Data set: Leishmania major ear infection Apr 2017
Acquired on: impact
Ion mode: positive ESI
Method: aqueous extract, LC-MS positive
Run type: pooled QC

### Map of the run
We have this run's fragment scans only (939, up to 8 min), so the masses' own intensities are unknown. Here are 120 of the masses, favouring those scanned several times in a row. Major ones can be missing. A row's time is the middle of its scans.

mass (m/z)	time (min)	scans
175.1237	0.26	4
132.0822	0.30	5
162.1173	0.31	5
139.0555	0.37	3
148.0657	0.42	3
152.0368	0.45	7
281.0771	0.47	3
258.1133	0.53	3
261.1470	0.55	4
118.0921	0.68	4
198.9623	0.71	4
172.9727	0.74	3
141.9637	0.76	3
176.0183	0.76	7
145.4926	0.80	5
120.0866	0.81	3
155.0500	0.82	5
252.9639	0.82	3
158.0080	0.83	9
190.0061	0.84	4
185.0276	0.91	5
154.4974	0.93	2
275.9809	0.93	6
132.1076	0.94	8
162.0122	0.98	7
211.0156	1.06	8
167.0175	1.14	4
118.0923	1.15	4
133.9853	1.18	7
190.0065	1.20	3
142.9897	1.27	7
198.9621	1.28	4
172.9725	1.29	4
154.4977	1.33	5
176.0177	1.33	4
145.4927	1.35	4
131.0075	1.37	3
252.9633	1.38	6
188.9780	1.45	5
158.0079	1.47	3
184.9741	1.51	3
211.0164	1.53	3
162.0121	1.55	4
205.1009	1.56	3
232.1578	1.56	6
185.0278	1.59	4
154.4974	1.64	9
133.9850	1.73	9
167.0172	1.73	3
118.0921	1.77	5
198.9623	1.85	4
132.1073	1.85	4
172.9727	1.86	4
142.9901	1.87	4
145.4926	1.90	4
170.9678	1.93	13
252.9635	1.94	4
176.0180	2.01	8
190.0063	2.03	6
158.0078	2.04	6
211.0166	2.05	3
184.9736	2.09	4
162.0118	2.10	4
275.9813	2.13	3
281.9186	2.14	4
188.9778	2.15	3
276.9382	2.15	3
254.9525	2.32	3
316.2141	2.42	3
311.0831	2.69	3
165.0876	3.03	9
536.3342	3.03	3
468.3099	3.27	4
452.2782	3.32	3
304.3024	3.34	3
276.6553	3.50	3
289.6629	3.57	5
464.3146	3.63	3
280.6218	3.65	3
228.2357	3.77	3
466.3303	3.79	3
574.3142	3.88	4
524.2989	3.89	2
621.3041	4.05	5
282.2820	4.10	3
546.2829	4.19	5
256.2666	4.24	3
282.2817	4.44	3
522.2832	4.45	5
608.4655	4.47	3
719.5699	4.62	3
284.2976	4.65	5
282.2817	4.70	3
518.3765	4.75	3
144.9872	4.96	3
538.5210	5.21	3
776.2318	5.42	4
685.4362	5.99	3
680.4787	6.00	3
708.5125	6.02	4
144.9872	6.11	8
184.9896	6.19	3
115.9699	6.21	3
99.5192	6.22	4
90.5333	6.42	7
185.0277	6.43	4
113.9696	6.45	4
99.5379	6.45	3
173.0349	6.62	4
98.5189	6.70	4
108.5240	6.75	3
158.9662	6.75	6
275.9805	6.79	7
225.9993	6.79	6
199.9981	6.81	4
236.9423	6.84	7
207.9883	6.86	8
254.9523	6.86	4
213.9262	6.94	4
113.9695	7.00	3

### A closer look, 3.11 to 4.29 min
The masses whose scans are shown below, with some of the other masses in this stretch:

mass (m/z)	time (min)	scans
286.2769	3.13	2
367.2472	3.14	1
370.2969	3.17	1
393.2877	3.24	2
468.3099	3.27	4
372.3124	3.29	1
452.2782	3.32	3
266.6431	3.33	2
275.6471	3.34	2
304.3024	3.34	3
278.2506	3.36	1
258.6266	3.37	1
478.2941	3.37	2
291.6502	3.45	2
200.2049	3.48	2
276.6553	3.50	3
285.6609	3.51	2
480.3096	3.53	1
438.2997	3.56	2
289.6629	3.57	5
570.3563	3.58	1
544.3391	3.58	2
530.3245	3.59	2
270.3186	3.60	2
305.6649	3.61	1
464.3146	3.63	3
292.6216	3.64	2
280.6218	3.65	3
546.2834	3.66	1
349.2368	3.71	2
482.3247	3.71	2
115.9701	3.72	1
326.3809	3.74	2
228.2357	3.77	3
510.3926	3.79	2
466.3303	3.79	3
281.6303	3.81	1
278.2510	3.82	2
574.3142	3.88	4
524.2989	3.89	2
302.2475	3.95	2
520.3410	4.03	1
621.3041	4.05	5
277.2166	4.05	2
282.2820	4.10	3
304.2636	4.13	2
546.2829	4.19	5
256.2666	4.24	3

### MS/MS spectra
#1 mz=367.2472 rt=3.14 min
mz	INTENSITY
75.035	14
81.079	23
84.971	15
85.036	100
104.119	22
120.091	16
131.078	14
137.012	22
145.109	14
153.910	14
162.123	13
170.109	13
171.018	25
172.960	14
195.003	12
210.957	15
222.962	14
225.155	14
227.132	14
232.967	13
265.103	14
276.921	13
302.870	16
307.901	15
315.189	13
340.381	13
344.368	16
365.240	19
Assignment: Formula: undetermined. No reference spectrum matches.

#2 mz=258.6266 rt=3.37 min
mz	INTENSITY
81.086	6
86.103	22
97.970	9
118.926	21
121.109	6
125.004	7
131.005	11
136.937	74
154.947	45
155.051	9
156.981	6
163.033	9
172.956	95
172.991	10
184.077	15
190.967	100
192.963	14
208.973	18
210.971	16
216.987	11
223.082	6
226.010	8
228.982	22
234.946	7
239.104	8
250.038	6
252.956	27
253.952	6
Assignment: Reads as inorganic or metal-containing ion. (p = 0.80)

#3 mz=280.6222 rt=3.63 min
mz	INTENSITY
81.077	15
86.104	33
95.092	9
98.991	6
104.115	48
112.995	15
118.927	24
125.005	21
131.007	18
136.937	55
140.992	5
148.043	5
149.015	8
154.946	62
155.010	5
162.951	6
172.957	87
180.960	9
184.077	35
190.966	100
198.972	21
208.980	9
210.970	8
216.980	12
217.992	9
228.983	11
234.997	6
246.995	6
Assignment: Reads as inorganic or metal-containing ion. (p = 0.80)

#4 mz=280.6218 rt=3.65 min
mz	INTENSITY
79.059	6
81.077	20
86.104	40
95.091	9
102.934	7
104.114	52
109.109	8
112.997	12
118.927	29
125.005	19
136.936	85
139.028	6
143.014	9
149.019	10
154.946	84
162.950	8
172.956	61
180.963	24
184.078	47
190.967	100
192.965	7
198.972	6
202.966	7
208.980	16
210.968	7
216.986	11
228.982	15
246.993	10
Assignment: Reads as inorganic or metal-containing ion. (p = 0.80)

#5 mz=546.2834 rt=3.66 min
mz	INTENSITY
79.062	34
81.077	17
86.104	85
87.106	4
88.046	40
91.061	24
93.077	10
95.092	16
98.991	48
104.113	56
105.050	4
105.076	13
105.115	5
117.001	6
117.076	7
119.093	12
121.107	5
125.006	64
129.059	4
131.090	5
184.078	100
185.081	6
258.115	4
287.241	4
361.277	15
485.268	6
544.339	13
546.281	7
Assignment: Ion formula probably C26H45NO9P+. This scan alone may not settle the call. Some main peaks are unassigned, so the spectrum may be mixed.

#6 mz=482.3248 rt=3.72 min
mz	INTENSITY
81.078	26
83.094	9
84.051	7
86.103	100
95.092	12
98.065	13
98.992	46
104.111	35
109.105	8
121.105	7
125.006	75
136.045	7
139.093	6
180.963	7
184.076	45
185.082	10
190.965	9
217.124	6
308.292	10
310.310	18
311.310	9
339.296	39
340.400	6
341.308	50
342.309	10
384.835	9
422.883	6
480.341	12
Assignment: Ion formula probably C23H49NO7P+. This ion alone may not settle the call. Some main peaks are unassigned, so the spectrum may be mixed.

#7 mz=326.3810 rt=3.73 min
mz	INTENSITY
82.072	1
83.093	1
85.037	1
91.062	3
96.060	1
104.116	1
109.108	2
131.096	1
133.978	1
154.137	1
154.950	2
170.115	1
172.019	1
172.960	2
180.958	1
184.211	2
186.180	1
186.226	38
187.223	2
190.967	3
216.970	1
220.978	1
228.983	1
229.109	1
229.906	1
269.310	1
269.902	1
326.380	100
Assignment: Ion formula C22H48N+; adduct and structure open. This scan alone may not settle the call.

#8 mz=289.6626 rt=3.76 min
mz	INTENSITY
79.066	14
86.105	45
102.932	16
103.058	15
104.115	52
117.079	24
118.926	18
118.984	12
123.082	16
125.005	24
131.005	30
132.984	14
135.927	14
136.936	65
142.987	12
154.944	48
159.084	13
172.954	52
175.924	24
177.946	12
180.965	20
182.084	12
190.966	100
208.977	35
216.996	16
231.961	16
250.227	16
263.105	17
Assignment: Formula: undetermined. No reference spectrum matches.

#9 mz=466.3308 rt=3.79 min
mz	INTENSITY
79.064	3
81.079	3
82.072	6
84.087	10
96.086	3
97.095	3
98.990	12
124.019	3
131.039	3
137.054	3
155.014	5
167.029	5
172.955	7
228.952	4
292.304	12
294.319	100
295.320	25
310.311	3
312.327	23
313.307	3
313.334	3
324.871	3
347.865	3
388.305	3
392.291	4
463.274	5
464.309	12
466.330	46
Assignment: Tentatively the lipid LPE O-18:1 (C23H48NO6P, [M+H]+). (p = 0.58).
Peak formulas, by exact mass:
- 292.304 C20H38N+
- 294.319 C20H40N+
- 312.327 C20H42NO+
- 466.330 C23H49NO6P+ (precursor)

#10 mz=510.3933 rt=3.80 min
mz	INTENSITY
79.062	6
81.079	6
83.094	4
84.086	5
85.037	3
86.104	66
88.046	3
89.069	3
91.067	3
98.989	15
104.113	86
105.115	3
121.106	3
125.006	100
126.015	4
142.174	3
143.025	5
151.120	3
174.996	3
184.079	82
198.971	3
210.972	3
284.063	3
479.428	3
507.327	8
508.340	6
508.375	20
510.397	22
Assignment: Ion formula C26H57NO6P+; adduct and structure open. Some main peaks are unassigned, so the spectrum may be mixed.

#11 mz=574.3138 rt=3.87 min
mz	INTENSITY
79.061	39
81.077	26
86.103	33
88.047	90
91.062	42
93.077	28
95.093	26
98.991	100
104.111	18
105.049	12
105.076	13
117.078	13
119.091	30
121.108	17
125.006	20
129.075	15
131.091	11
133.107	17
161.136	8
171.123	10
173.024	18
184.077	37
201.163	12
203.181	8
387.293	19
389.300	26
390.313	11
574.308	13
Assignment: Ion formula probably C28H49NO9P+. Some main peaks are unassigned, so the spectrum may be mixed.

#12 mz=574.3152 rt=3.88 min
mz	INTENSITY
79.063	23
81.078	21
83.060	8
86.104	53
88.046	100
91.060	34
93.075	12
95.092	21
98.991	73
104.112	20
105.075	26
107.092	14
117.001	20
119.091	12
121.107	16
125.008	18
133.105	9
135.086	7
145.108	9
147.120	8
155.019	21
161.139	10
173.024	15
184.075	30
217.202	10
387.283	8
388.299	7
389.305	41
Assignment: Formula: undetermined. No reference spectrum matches.

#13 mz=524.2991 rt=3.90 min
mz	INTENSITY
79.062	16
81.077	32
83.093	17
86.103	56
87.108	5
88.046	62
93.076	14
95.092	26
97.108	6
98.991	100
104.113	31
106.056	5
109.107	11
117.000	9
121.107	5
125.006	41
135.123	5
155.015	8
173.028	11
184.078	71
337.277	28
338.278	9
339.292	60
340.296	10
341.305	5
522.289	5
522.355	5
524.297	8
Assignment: Ion formula C24H47NO9P+; adduct and structure open. Some main peaks are unassigned, so the spectrum may be mixed.

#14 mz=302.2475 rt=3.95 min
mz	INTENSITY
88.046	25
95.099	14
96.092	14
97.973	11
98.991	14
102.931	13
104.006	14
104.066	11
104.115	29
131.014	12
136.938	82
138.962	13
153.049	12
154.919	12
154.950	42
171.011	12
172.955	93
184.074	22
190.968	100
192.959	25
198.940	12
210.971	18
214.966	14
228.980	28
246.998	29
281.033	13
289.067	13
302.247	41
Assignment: Ion formula probably C20H32NO+. This scan alone may not settle the call. Some main peaks are unassigned, so the spectrum may be mixed.

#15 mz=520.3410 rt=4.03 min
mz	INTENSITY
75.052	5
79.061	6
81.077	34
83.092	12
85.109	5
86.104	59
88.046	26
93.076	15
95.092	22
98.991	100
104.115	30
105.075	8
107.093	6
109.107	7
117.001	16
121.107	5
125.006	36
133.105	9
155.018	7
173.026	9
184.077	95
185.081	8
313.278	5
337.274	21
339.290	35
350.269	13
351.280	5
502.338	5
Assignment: Ion formula probably C26H51NO7P+. Some main peaks are unassigned, so the spectrum may be mixed.

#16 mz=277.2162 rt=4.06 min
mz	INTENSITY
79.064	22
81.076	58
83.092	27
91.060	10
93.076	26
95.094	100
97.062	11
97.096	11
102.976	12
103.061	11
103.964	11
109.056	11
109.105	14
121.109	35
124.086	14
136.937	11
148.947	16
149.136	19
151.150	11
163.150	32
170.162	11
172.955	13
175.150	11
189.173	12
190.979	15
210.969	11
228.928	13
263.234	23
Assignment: Formula: undetermined. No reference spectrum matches.

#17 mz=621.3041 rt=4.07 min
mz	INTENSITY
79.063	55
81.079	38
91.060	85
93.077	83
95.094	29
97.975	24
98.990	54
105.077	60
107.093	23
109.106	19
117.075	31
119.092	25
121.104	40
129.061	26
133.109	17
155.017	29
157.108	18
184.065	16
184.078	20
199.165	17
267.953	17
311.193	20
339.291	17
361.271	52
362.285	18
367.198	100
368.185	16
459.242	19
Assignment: Ion formula probably C29H50O12P+. This scan alone may not settle the call.

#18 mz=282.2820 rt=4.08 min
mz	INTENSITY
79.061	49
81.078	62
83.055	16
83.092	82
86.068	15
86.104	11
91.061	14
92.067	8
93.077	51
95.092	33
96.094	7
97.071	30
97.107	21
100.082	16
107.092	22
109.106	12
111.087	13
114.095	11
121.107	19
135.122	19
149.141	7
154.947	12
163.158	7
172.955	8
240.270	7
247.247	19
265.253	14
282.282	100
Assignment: Precursor loses H2O + NH3 to 247.247. Formula: undetermined. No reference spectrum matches.

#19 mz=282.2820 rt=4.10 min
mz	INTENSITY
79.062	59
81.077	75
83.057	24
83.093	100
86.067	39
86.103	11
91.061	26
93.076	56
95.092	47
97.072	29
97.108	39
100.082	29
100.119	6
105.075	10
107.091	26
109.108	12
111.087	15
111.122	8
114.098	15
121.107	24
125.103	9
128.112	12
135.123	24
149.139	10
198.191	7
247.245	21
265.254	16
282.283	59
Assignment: Precursor loses H2O + NH3 to 247.245. Formula: undetermined. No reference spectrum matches.

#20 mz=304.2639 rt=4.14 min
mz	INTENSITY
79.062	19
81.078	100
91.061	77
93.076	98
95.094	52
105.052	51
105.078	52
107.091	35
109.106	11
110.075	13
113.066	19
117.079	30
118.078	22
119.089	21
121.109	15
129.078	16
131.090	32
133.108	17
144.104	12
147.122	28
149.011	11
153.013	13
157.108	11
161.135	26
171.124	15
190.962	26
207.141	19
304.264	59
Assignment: Ion formula probably C20H34NO+. This scan alone may not settle the call. Some main peaks are unassigned, so the spectrum may be mixed.

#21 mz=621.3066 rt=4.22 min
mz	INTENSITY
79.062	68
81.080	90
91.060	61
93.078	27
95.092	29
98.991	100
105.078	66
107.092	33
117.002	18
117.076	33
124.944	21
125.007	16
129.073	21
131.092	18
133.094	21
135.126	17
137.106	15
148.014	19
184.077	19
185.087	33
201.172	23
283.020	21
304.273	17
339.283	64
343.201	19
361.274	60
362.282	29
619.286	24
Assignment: Ion formula probably C29H50O12P+. This scan alone may not settle the call. Some main peaks are unassigned, so the spectrum may be mixed.

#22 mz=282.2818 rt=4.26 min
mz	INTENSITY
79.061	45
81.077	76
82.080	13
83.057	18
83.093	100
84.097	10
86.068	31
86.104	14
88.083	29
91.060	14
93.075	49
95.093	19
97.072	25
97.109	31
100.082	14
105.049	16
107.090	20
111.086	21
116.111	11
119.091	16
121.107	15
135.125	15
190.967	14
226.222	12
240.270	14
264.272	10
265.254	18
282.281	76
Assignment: Formula: undetermined. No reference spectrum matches.

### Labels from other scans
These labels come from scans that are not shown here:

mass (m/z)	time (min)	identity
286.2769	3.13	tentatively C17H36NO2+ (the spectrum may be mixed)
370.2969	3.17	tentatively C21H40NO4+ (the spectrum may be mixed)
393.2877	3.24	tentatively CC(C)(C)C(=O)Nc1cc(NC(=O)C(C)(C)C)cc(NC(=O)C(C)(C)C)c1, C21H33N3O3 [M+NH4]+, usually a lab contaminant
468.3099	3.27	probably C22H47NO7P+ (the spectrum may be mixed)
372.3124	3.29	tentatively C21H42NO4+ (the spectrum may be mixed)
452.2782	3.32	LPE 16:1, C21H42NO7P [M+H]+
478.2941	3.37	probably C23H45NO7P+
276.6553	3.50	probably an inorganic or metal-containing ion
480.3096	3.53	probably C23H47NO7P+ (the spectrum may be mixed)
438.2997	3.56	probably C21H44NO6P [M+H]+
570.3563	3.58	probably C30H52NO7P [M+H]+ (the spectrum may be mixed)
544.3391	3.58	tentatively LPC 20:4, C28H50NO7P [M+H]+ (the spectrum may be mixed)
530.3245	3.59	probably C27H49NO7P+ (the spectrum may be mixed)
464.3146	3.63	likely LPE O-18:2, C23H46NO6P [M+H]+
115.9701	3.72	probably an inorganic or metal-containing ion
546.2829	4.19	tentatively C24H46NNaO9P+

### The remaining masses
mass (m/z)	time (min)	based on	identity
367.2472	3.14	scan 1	no label
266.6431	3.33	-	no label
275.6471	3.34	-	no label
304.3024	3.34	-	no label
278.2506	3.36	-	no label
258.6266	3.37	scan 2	probably an inorganic or metal-containing ion
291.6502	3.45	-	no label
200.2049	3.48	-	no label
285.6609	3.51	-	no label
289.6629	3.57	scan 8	no label
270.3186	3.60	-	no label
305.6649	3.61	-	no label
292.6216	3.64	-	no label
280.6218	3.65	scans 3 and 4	probably an inorganic or metal-containing ion
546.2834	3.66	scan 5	tentatively C26H45NO9P+ (the spectrum may be mixed)
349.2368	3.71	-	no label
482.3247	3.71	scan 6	tentatively C23H49NO7P+ (the spectrum may be mixed)
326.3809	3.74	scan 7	probably C22H48N+
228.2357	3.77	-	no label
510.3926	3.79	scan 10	probably C26H57NO6P+ (the spectrum may be mixed)
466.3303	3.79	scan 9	tentatively LPE O-18:1, C23H48NO6P [M+H]+
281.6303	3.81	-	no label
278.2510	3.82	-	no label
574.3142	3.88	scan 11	tentatively C28H49NO9P+ (the spectrum may be mixed)
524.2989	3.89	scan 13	probably C24H47NO9P+ (the spectrum may be mixed)
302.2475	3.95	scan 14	tentatively C20H32NO+ (the spectrum may be mixed)
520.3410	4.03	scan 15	tentatively C26H51NO7P+ (the spectrum may be mixed)
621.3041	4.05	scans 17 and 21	tentatively C29H50O12P+
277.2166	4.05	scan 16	no label
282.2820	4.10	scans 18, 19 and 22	no label
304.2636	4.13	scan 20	tentatively C20H34NO+ (the spectrum may be mixed)
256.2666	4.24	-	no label